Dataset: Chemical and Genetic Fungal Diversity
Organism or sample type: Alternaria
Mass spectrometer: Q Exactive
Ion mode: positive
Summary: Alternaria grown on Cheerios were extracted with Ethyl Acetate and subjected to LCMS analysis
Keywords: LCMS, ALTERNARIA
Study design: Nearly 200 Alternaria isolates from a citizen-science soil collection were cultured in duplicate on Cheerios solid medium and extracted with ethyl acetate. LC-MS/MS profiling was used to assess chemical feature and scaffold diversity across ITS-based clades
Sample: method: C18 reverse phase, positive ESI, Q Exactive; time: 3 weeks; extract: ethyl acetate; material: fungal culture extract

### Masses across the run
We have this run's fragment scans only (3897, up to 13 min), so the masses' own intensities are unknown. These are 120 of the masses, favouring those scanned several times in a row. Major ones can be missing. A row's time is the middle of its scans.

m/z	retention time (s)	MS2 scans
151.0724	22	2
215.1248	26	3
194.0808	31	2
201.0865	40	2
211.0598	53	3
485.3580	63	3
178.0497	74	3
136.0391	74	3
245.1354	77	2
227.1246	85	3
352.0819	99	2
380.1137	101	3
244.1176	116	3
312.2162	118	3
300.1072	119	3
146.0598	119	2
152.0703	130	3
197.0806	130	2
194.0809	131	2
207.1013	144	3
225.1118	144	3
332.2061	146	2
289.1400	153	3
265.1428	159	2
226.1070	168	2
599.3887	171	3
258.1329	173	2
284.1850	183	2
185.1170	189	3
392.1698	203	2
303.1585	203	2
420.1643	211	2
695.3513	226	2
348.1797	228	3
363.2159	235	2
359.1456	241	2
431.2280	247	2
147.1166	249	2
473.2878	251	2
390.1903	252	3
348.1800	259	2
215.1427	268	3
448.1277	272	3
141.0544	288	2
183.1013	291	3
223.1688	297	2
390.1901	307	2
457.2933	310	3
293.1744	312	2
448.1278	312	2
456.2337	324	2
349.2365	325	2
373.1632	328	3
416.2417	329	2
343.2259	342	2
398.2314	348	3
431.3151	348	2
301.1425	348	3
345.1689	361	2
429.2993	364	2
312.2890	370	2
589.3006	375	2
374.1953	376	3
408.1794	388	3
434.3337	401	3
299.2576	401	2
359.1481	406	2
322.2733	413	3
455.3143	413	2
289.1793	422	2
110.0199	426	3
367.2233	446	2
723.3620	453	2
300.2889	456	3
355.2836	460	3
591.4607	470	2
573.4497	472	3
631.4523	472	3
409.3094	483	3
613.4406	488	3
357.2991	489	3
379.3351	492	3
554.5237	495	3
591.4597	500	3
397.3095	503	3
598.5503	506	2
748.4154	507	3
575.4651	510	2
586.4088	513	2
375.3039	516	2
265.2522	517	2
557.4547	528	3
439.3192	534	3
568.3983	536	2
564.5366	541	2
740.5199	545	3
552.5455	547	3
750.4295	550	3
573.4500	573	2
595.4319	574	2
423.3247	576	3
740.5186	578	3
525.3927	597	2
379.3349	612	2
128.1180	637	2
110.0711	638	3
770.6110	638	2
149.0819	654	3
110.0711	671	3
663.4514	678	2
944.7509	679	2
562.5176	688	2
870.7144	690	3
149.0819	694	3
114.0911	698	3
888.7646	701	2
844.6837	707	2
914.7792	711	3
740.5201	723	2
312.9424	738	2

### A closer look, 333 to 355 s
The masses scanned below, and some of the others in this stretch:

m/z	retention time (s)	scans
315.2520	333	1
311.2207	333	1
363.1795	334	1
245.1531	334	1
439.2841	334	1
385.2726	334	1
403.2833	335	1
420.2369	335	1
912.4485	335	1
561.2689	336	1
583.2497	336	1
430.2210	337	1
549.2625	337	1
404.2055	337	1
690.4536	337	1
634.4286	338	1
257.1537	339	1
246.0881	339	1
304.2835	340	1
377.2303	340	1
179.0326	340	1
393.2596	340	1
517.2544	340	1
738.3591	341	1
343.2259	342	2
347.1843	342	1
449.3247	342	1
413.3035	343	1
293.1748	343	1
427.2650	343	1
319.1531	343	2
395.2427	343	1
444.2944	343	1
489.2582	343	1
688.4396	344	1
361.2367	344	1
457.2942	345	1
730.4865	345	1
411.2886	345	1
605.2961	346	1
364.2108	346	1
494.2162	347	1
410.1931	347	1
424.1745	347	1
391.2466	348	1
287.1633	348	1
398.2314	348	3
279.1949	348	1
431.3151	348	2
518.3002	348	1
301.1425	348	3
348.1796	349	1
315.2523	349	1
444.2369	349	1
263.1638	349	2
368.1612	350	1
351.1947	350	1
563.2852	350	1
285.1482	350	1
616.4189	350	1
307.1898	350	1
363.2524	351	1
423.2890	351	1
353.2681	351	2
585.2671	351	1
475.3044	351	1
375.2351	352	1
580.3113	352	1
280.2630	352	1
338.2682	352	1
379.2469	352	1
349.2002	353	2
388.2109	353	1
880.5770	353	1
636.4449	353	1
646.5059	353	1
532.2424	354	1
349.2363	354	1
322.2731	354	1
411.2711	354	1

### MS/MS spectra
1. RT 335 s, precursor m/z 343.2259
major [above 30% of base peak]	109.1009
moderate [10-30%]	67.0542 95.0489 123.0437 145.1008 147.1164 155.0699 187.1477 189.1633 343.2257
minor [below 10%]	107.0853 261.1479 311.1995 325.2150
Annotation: The ion is C22H31O3+. Estimated probability 1.00. Likely class: Prenol lipids.
Assigned peaks: 343.2257 = C22H31O3+ precursor; 325.2150 = C22H29O2+; 311.1995 = C21H27O2+; 261.1479 = C16H21O3+; 189.1633 = C14H21+; 187.1477 = C14H19+; 155.0699 = C8H11O3+; 145.1008 = C11H13+; 123.0437 = C7H7O2+; 109.1009 = C8H13+; 107.0853 = C8H11+; 95.0489 = C6H7O+; 67.0542 = C5H7+

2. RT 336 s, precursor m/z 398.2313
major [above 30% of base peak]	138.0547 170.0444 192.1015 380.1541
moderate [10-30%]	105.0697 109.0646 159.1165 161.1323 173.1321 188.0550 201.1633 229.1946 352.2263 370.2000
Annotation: The ion is C24H32NO4+. Estimated probability 0.95.
Assigned peaks: 370.2000 = C22H28NO4+; 352.2263 = C23H30NO2+; 229.1946 = C17H25+; 201.1633 = C15H21+; 192.1015 = C11H14NO2+; 173.1321 = C13H17+; 170.0444 = C7H8NO4+; 161.1323 = C12H17+; 159.1165 = C12H15+; 138.0547 = C7H8NO2+; 109.0646 = C7H9O+; 105.0697 = C8H9+

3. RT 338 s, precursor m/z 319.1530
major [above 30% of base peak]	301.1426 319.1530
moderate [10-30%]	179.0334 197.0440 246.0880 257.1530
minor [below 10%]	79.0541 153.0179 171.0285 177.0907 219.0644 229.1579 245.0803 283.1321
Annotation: Ion C18H23O5+, likely [M+H]+ of C18H22O5; structure open. Estimated probability 0.94.
Assigned peaks: 319.1530 = C18H23O5+ precursor; 301.1426 = C18H21O4+; 283.1321 = C18H19O3+; 257.1530 = C17H21O2+; 246.0880 = C14H14O4+•; 245.0803 = C14H13O4+; 229.1579 = C16H21O+; 219.0644 = C12H11O4+; 197.0440 = C9H9O5+; 179.0334 = C9H7O4+; 177.0907 = C11H13O2+; 171.0285 = C7H7O5+; 153.0179 = C7H5O4+; 79.0541 = C6H7+

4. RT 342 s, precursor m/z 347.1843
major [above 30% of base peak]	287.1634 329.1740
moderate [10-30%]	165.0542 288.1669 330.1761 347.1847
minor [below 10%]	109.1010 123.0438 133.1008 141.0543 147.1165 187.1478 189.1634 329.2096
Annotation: Ion formula probably C20H27O5+. Estimated probability 0.80.
Assigned peaks: 347.1847 = C20H27O5+ precursor; 329.1740 = C20H25O4+; 287.1634 = C18H23O3+; 189.1634 = C14H21+; 187.1478 = C14H19+; 165.0542 = C9H9O3+; 141.0543 = C7H9O3+; 123.0438 = C7H7O2+; 109.1010 = C8H13+

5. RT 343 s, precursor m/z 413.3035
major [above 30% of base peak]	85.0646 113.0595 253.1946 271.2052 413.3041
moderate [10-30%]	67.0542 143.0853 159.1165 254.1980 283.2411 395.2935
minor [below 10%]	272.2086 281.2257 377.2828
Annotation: The ion is C27H41O3+. Estimated probability 0.99. Likely class: Steroids and steroid derivatives.
Assigned peaks: 413.3041 = C27H41O3+ precursor; 395.2935 = C27H39O2+; 377.2828 = C27H37O+; 283.2411 = C21H31+; 281.2257 = C21H29+; 271.2052 = C19H27O+; 253.1946 = C19H25+; 159.1165 = C12H15+; 143.0853 = C11H11+; 113.0595 = C6H9O2+; 85.0646 = C5H9O+; 67.0542 = C5H7+

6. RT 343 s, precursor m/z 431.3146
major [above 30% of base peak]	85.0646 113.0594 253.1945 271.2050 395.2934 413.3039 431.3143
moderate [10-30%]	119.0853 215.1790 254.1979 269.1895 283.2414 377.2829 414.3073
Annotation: Ion formula probably C27H43O4+. Estimated probability 0.81. Likely class: Steroids and steroid derivatives.
Assigned peaks: 431.3143 = C27H43O4+ precursor; 413.3039 = C27H41O3+; 395.2934 = C27H39O2+; 377.2829 = C27H37O+; 283.2414 = C21H31+; 271.2050 = C19H27O+; 269.1895 = C19H25O+; 253.1945 = C19H25+; 215.1790 = C16H23+; 119.0853 = C9H11+; 113.0594 = C6H9O2+; 85.0646 = C5H9O+

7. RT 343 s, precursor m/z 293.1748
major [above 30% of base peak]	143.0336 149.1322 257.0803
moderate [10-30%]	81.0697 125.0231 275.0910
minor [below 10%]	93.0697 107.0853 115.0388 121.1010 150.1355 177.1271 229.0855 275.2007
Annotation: The ion is C17H25O4+. Estimated probability 0.98.
Assigned peaks: 177.1271 = C12H17O+; 149.1322 = C11H17+; 143.0336 = C6H7O4+; 125.0231 = C6H5O3+; 115.0388 = C5H7O3+; 107.0853 = C8H11+; 93.0697 = C7H9+; 81.0697 = C6H9+

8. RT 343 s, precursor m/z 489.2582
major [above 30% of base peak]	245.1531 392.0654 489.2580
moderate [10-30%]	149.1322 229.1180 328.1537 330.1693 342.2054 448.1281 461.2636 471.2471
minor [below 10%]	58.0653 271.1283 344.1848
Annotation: Ion formula probably C26H37N2O7+. Estimated probability 0.60.
Assigned peaks: 489.2580 = C26H37N2O7+ precursor; 471.2471 = C26H35N2O6+; 461.2636 = C25H37N2O6+; 344.1848 = C20H26NO4+; 342.2054 = C21H28NO3+; 330.1693 = C19H24NO4+; 328.1537 = C19H22NO4+; 271.1283 = C12H19N2O5+; 245.1531 = C16H21O2+; 229.1180 = C10H17N2O4+; 149.1322 = C11H17+; 58.0653 = C3H8N+

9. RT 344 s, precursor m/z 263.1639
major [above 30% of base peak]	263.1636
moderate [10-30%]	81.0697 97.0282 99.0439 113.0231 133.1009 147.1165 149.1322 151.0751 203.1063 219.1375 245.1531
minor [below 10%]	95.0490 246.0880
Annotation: The ion is C16H23O3+. Estimated probability 1.00.
Candidates for C16H24O4 [M+H-H2O]+, with the chance of each: 28% CC1CCCC=CC2CC(O)CC2C(O)C=CC(=O)O1; 72% not listed
Assigned peaks: 263.1636 = C16H23O3+ precursor; 245.1531 = C16H21O2+; 219.1375 = C14H19O2+; 203.1063 = C13H15O2+; 151.0751 = C9H11O2+; 149.1322 = C11H17+; 113.0231 = C5H5O3+; 99.0439 = C5H7O2+; 97.0282 = C5H5O2+; 95.0490 = C6H7O+; 81.0697 = C6H9+

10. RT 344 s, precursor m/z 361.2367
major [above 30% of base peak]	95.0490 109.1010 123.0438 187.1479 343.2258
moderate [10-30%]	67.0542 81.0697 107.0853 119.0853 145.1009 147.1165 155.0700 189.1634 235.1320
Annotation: The ion is C22H33O4+. Estimated probability 1.00. Likely class: Prenol lipids.
Assigned peaks: 343.2258 = C22H31O3+; 235.1320 = C14H19O3+; 189.1634 = C14H21+; 187.1479 = C14H19+; 155.0700 = C8H11O3+; 145.1009 = C11H13+; 123.0438 = C7H7O2+; 119.0853 = C9H11+; 109.1010 = C8H13+; 107.0853 = C8H11+; 95.0490 = C6H7O+; 81.0697 = C6H9+; 67.0542 = C5H7+

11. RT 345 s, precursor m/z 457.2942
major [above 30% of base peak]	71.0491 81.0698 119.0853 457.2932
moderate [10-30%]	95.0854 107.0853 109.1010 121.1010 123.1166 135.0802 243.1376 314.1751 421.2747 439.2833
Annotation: The ion is C28H41O5+. Estimated probability 0.99.
Assigned peaks: 457.2932 = C28H41O5+ precursor; 439.2833 = C28H39O4+; 243.1376 = C16H19O2+; 135.0802 = C9H11O+; 123.1166 = C9H15+; 119.0853 = C9H11+; 109.1010 = C8H13+; 107.0853 = C8H11+; 95.0854 = C7H11+; 81.0698 = C6H9+; 71.0491 = C4H7O+

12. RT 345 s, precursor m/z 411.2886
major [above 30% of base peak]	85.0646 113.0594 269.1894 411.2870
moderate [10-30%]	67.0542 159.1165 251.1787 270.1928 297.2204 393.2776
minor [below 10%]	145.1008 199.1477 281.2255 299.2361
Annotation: The ion is C27H39O3+. Estimated probability 1.00. Likely class: Steroids and steroid derivatives.
Assigned peaks: 411.2870 = C27H39O3+ precursor; 393.2776 = C27H37O2+; 299.2361 = C21H31O+; 297.2204 = C21H29O+; 281.2255 = C21H29+; 269.1894 = C19H25O+; 251.1787 = C19H23+; 199.1477 = C15H19+; 159.1165 = C12H15+; 145.1008 = C11H13+; 113.0594 = C6H9O2+; 85.0646 = C5H9O+; 67.0542 = C5H7+

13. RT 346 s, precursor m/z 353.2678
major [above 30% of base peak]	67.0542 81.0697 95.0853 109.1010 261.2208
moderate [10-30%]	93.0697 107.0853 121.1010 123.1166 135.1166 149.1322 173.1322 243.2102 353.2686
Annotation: The ion is C21H37O4+. Estimated probability 1.00. Likely class: Fatty Acyls.
Assigned peaks: 353.2686 = C21H37O4+ precursor; 261.2208 = C18H29O+; 243.2102 = C18H27+; 173.1322 = C13H17+; 149.1322 = C11H17+; 135.1166 = C10H15+; 123.1166 = C9H15+; 109.1010 = C8H13+; 107.0853 = C8H11+; 95.0853 = C7H11+; 93.0697 = C7H9+; 81.0697 = C6H9+; 67.0542 = C5H7+

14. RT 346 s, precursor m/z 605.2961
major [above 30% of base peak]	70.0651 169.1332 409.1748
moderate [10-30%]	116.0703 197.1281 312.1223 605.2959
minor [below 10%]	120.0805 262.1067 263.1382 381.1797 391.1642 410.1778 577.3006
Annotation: Ion C33H41N4O7+, likely [M+H]+ of C33H40N4O7; structure open. Estimated probability 0.99. Likely class: Peptidomimetics.
Assigned peaks: 605.2959 = C33H41N4O7+ precursor; 577.3006 = C32H41N4O6+; 409.1748 = C23H25N2O5+; 391.1642 = C23H23N2O4+; 381.1797 = C22H25N2O4+; 312.1223 = C18H18NO4+; 263.1382 = C14H19N2O3+; 262.1067 = C14H16NO4+; 197.1281 = C10H17N2O2+; 169.1332 = C9H17N2O+; 120.0805 = C8H10N+; 116.0703 = C5H10NO2+; 70.0651 = C4H8N+

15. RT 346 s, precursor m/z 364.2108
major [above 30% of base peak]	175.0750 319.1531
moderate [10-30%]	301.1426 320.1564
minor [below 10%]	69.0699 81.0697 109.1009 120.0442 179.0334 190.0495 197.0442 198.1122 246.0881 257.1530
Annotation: Ion formula probably C20H30NO5+. Estimated probability 0.63.
Assigned peaks: 319.1531 = C18H23O5+; 301.1426 = C18H21O4+; 257.1530 = C17H21O2+; 198.1122 = C10H16NO3+; 190.0495 = C10H8NO3+; 175.0750 = C11H11O2+

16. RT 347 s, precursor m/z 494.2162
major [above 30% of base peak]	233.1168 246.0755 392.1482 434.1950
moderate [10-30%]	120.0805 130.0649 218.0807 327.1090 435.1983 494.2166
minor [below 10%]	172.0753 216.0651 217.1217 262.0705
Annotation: The ion is C28H32NO7+. Estimated probability 0.97.
Assigned peaks: 494.2166 = C28H32NO7+ precursor; 434.1950 = C26H28NO5+; 392.1482 = C23H22NO5+; 327.1090 = C18H17NO5+•; 262.0705 = C13H12NO5+; 246.0755 = C13H12NO4+; 233.1168 = C14H17O3+; 218.0807 = C12H12NO3+; 217.1217 = C14H17O2+; 216.0651 = C12H10NO3+; 172.0753 = C11H10NO+; 130.0649 = C9H8N+; 120.0805 = C8H10N+

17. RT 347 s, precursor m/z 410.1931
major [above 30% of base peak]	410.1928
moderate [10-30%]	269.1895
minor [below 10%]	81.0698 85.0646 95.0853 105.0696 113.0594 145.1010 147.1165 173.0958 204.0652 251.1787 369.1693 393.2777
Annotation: Small ions: 145.1010 C11H13+, 113.0594 C6H9O2+, 105.0696 C8H9+, 95.0853 C7H11+, 85.0646 C5H9O+, 81.0698 C6H9+. Ranked ion formulas (unconfirmed): C22H29NNaO5+ 0.09. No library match.

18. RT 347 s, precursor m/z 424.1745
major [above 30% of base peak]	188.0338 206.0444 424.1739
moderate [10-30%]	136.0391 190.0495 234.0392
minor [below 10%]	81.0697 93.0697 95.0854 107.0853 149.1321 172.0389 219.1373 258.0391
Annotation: Ion formula probably C24H26NO6+. Estimated probability 0.77.
Assigned peaks: 424.1739 = C24H26NO6+ precursor; 258.0391 = C13H8NO5+; 234.0392 = C11H8NO5+; 219.1373 = C14H19O2+; 206.0444 = C10H8NO4+; 190.0495 = C10H8NO3+; 188.0338 = C10H6NO3+; 172.0389 = C10H6NO2+; 149.1321 = C11H17+; 136.0391 = C7H6NO2+; 107.0853 = C8H11+; 95.0854 = C7H11+; 93.0697 = C7H9+; 81.0697 = C6H9+

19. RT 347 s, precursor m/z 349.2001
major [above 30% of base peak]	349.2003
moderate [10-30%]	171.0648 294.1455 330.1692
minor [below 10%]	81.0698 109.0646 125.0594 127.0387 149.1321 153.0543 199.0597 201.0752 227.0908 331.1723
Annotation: Ion C20H29O5+, likely [M+H]+ of C20H28O5; structure open. Estimated probability 0.81.
Assigned peaks: 349.2003 = C20H29O5+ precursor; 294.1455 = C16H22O5+•; 227.0908 = C11H15O5+; 201.0752 = C9H13O5+; 199.0597 = C9H11O5+; 171.0648 = C8H11O4+; 153.0543 = C8H9O3+; 149.1321 = C11H17+; 127.0387 = C6H7O3+; 125.0594 = C7H9O2+; 109.0646 = C7H9O+; 81.0698 = C6H9+

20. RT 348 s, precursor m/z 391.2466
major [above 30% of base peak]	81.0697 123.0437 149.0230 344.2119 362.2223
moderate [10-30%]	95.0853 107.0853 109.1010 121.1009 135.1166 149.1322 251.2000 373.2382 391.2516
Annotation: Ion formula probably C23H35O5+. Estimated probability 0.66.
Candidates for C23H34O5 [M+H]+, with the chance of each: 8% C=C1CCCC2C1(C)CCC(C)C2(C)CC1C(=O)C(OC)=CC1(O)C(=O)OC; 6% Dysidenone B, COC(=O)C1(O)C=C(OC)C(=O)C1CC1(C)CCC2(C)C(C)=CCCC2C1C; 86% not listed
Assigned peaks: 391.2516 = C23H35O5+ precursor; 251.2000 = C16H27O2+; 149.1322 = C11H17+; 149.0230 = C8H5O3+; 135.1166 = C10H15+; 123.0437 = C7H7O2+; 109.1010 = C8H13+; 107.0853 = C8H11+; 95.0853 = C7H11+; 81.0697 = C6H9+

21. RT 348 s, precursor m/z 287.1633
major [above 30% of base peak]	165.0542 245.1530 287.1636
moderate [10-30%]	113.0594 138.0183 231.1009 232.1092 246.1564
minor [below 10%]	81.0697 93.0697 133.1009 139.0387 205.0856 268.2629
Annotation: Ion C18H23O3+, likely [M+H]+ of C18H22O3; structure open. Estimated probability 0.77.
Assigned peaks: 287.1636 = C18H23O3+ precursor; 245.1530 = C16H21O2+; 232.1092 = C14H16O3+•; 231.1009 = C14H15O3+; 205.0856 = C12H13O3+; 165.0542 = C9H9O3+; 139.0387 = C7H7O3+; 113.0594 = C6H9O2+; 93.0697 = C7H9+; 81.0697 = C6H9+

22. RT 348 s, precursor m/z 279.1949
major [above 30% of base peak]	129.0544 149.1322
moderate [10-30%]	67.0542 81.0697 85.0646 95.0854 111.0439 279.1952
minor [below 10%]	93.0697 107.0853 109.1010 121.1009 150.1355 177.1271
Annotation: The ion is C17H27O3+. Estimated probability 0.99.
Assigned peaks: 279.1952 = C17H27O3+ precursor; 177.1271 = C12H17O+; 149.1322 = C11H17+; 129.0544 = C6H9O3+; 111.0439 = C6H7O2+; 109.1010 = C8H13+; 107.0853 = C8H11+; 95.0854 = C7H11+; 93.0697 = C7H9+; 85.0646 = C5H9O+; 81.0697 = C6H9+; 67.0542 = C5H7+

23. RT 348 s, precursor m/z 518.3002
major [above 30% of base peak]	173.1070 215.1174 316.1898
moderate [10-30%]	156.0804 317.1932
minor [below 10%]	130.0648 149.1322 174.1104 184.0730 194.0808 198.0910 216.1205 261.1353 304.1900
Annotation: Small ions: 173.1070 C11H13N2+, 156.0804 C11H10N+, 130.0648 C9H8N+. Ranked ion formulas (unconfirmed): C31H40N3O4+ 0.48. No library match.

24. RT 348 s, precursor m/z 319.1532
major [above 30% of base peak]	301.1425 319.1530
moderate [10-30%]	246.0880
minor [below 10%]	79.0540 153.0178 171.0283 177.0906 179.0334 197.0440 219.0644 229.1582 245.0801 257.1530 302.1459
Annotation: The ion is C18H23O5+. Estimated probability 0.99.
Assigned peaks: 319.1530 = C18H23O5+ precursor; 301.1425 = C18H21O4+; 257.1530 = C17H21O2+; 246.0880 = C14H14O4+•; 245.0801 = C14H13O4+; 229.1582 = C16H21O+; 197.0440 = C9H9O5+; 179.0334 = C9H7O4+; 171.0283 = C7H7O5+; 153.0178 = C7H5O4+; 79.0540 = C6H7+

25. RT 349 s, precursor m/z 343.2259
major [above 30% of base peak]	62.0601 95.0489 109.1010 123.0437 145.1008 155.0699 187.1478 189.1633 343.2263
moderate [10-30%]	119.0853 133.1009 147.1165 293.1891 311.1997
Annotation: The ion is C22H31O3+. Estimated probability 1.00.
Assigned peaks: 343.2263 = C22H31O3+ precursor; 311.1997 = C21H27O2+; 293.1891 = C21H25O+; 189.1633 = C14H21+; 187.1478 = C14H19+; 155.0699 = C8H11O3+; 145.1008 = C11H13+; 123.0437 = C7H7O2+; 119.0853 = C9H11+; 109.1010 = C8H13+; 95.0489 = C6H7O+

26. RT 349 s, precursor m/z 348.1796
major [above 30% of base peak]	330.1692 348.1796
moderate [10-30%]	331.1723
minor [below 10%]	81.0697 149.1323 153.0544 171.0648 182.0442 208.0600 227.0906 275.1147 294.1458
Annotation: Ion C19H26NO5+, likely [M+H]+ of C19H25NO5; structure open. Estimated probability 0.93.
Assigned peaks: 348.1796 = C19H26NO5+ precursor; 330.1692 = C19H24NO4+; 171.0648 = C8H11O4+

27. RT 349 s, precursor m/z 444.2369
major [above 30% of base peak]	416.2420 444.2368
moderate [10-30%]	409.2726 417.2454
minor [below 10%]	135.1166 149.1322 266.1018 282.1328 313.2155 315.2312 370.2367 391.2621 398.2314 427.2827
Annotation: Ion formula probably C25H34NO6+. Estimated probability 0.82.
Assigned peaks: 444.2368 = C25H34NO6+ precursor; 416.2420 = C24H34NO5+; 370.2367 = C23H32NO3+; 313.2155 = C21H29O2+; 266.1018 = C13H16NO5+; 149.1322 = C11H17+; 135.1166 = C10H15+

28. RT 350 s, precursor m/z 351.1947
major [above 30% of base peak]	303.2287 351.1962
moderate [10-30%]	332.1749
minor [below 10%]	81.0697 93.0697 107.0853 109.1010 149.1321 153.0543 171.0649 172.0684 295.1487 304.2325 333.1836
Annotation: Ion formula probably C23H27O3+. This scan alone may not settle the call.

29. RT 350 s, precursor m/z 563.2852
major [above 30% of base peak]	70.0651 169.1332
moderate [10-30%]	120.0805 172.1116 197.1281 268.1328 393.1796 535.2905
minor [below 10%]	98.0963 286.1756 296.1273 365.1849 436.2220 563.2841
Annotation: Ion C31H39N4O6+, likely [M+H]+ of C31H38N4O6; structure open. Estimated probability 1.00. Likely class: Peptidomimetics.
Candidates for C31H38N4O6 [M+H]+, with the chance of each: 19% CC1NC(=O)C(C(C)C)NC(=O)C2CCCN2C(=O)C(Cc2ccccc2)NC(=O)C(Cc2ccccc2)OC1=O (in silico); 81% not listed
Assigned peaks: 563.2841 = C31H39N4O6+ precursor; 535.2905 = C30H39N4O5+; 436.2220 = C25H30N3O4+; 393.1796 = C23H25N2O4+; 365.1849 = C22H25N2O3+; 296.1273 = C18H18NO3+; 286.1756 = C13H24N3O4+; 268.1328 = C17H18NO2+; 197.1281 = C10H17N2O2+; 172.1116 = C12H14N+; 169.1332 = C9H17N2O+; 120.0805 = C8H10N+; 98.0963 = C6H12N+; 70.0651 = C4H8N+

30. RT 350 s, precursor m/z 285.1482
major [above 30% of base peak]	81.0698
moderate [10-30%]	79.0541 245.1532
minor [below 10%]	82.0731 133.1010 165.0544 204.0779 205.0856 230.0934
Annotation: The ion is C18H21O3+. Estimated probability 0.98.
Assigned peaks: 205.0856 = C12H13O3+; 81.0698 = C6H9+; 79.0541 = C6H7+

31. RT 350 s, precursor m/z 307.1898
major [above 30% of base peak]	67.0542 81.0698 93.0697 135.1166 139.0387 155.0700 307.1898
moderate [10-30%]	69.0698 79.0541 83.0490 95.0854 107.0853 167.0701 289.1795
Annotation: The ion is C18H27O4+. Estimated probability 0.99.
Assigned peaks: 307.1898 = C18H27O4+ precursor; 289.1795 = C18H25O3+; 167.0701 = C9H11O3+; 155.0700 = C8H11O3+; 139.0387 = C7H7O3+; 135.1166 = C10H15+; 107.0853 = C8H11+; 95.0854 = C7H11+; 93.0697 = C7H9+; 83.0490 = C5H7O+; 81.0698 = C6H9+; 79.0541 = C6H7+; 69.0698 = C5H9+; 67.0542 = C5H7+

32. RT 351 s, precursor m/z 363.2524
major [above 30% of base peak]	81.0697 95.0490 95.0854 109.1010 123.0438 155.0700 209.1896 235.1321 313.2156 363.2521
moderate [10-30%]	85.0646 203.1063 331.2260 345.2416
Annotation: The ion is C22H35O4+. Estimated probability 1.00. Likely class: Prenol lipids.
Assigned peaks: 363.2521 = C22H35O4+ precursor; 345.2416 = C22H33O3+; 331.2260 = C21H31O3+; 313.2156 = C21H29O2+; 235.1321 = C14H19O3+; 209.1896 = C14H25O+; 203.1063 = C13H15O2+; 155.0700 = C8H11O3+; 123.0438 = C7H7O2+; 109.1010 = C8H13+; 95.0854 = C7H11+; 95.0490 = C6H7O+; 85.0646 = C5H9O+; 81.0697 = C6H9+

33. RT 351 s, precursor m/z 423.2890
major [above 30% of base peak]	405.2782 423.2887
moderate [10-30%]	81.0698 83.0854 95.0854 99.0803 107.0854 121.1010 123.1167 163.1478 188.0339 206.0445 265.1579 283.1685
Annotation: The ion is C28H39O3+. Estimated probability 0.97.
Assigned peaks: 423.2887 = C28H39O3+ precursor; 405.2782 = C28H37O2+; 283.1685 = C19H23O2+; 265.1579 = C19H21O+; 163.1478 = C12H19+; 123.1167 = C9H15+; 107.0854 = C8H11+; 99.0803 = C6H11O+; 95.0854 = C7H11+; 83.0854 = C6H11+; 81.0698 = C6H9+

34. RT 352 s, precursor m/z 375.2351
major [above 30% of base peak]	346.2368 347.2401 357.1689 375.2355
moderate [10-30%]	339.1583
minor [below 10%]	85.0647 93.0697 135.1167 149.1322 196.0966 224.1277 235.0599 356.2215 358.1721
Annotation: Small ions: 149.1322 C11H17+, 135.1167 C10H15+, 93.0697 C7H9+, 85.0647 C5H9O+. No formula scored well. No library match.

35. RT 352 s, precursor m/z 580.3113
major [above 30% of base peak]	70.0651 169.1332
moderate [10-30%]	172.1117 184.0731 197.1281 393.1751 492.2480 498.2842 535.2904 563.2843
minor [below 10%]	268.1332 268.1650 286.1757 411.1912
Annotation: Appears at about the same time as scan 29, and together they fit one molecule, C31H38N4O6, as [M+H]+ there and [M+NH4]+ here. The ion is then C31H42N5O6+.
Candidates for C31H38N4O6 [M+NH4]+, with the chance of each: 18% CC1NC(=O)C(C(C)C)NC(=O)C2CCCN2C(=O)C(Cc2ccccc2)NC(=O)C(Cc2ccccc2)OC1=O (in silico); 82% not listed
Assigned peaks: 563.2843 = C31H39N4O6+; 535.2904 = C30H39N4O5+; 492.2480 = C28H34N3O5+; 411.1912 = C23H27N2O5+; 393.1751 = C18H25N4O6+; 286.1757 = C13H24N3O4+; 268.1650 = C13H22N3O3+; 268.1332 = C17H18NO2+; 197.1281 = C10H17N2O2+; 172.1117 = C12H14N+; 169.1332 = C9H17N2O+; 70.0651 = C4H8N+

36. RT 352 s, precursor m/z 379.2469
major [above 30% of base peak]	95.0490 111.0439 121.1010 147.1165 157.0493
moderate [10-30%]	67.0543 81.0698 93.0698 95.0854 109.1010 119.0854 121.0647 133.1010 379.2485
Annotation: The ion is C22H35O5+. Estimated probability 1.00.
Assigned peaks: 379.2485 = C22H35O5+ precursor; 157.0493 = C7H9O4+; 121.0647 = C8H9O+; 119.0854 = C9H11+; 111.0439 = C6H7O2+; 109.1010 = C8H13+; 95.0854 = C7H11+; 95.0490 = C6H7O+; 93.0698 = C7H9+; 81.0698 = C6H9+; 67.0543 = C5H7+

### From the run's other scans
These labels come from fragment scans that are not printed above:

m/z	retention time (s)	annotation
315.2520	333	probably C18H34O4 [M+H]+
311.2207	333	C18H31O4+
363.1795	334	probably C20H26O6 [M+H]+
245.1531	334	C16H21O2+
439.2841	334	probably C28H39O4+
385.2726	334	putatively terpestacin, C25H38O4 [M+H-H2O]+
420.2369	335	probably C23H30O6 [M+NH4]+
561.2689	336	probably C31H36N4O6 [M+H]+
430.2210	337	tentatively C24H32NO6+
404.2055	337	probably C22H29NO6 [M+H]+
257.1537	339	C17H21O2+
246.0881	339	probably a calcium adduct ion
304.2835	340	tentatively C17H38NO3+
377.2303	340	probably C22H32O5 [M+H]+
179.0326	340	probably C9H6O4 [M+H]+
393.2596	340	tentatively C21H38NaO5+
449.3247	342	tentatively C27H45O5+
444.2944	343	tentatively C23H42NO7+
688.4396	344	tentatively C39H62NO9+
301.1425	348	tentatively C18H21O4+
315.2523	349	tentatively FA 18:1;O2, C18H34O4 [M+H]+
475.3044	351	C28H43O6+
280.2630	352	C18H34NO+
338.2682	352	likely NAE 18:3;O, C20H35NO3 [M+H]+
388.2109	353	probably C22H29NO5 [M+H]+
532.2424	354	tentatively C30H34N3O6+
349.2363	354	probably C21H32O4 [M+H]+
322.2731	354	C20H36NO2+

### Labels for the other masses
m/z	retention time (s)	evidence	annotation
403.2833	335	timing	probably [M+H]+ of the molecule that gives 385.2726 (putatively terpestacin)
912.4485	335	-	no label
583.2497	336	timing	probably [M+Na]+ of the molecule that gives 561.2689 (C31H36N4O6)
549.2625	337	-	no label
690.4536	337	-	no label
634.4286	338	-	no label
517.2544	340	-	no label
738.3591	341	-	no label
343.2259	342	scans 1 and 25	C22H31O3+
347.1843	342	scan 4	tentatively C20H27O5+
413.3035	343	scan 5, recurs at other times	C27H41O3+ (perhaps background, or a peak's tail)
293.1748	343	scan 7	C17H25O4+
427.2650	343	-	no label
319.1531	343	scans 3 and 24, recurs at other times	probably C18H22O5 [M+H]+ (perhaps background, or a peak's tail)
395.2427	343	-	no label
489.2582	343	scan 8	tentatively C26H37N2O7+
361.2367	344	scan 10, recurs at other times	C22H33O4+ (perhaps background, or a peak's tail)
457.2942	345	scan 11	C28H41O5+
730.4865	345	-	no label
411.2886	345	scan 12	C27H39O3+
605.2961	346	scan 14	probably C33H40N4O7 [M+H]+
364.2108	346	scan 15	tentatively C20H30NO5+
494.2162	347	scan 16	C28H32NO7+
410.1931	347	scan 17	no label
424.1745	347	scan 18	tentatively C24H26NO6+
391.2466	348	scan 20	tentatively C23H35O5+
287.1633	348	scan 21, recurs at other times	probably C18H22O3 [M+H]+ (perhaps background, or a peak's tail)
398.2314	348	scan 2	C24H32NO4+
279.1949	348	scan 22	C17H27O3+
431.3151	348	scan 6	tentatively C27H43O4+
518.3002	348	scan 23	no label
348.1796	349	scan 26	probably C19H25NO5 [M+H]+
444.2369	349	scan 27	tentatively C25H34NO6+
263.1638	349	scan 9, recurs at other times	C16H23O3+ (perhaps background, or a peak's tail)
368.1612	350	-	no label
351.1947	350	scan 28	tentatively C23H27O3+
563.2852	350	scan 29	probably C31H38N4O6 [M+H]+
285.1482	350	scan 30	C18H21O3+
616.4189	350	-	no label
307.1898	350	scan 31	C18H27O4+
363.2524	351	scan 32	C22H35O4+
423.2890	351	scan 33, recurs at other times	C28H39O3+ (perhaps background, or a peak's tail)
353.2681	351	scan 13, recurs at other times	C21H37O4+ (perhaps background, or a peak's tail)
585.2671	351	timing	probably [M+Na]+ of the molecule that gives 563.2852 (C31H38N4O6)
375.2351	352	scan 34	no label
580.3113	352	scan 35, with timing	probably [M+NH4]+ of the molecule that gives 563.2852 (C31H38N4O6)
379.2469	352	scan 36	C22H35O5+
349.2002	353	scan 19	probably C20H28O5 [M+H]+
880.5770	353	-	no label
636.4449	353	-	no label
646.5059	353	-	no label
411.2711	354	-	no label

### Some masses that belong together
- At 334 s, 2 masses probably come from one molecule, putatively terpestacin (C25H38O4): 385.2726 [M+H-H2O]+ and 403.2833 [M+H]+.
- At 336 s, 2 masses probably come from one molecule, C31H36N4O6: 561.2689 [M+H]+ and 583.2497 [M+Na]+.
- At 350 s, 3 masses probably come from one molecule, C31H38N4O6: 563.2852 [M+H]+, 585.2671 [M+Na]+ and 580.3113 [M+NH4]+.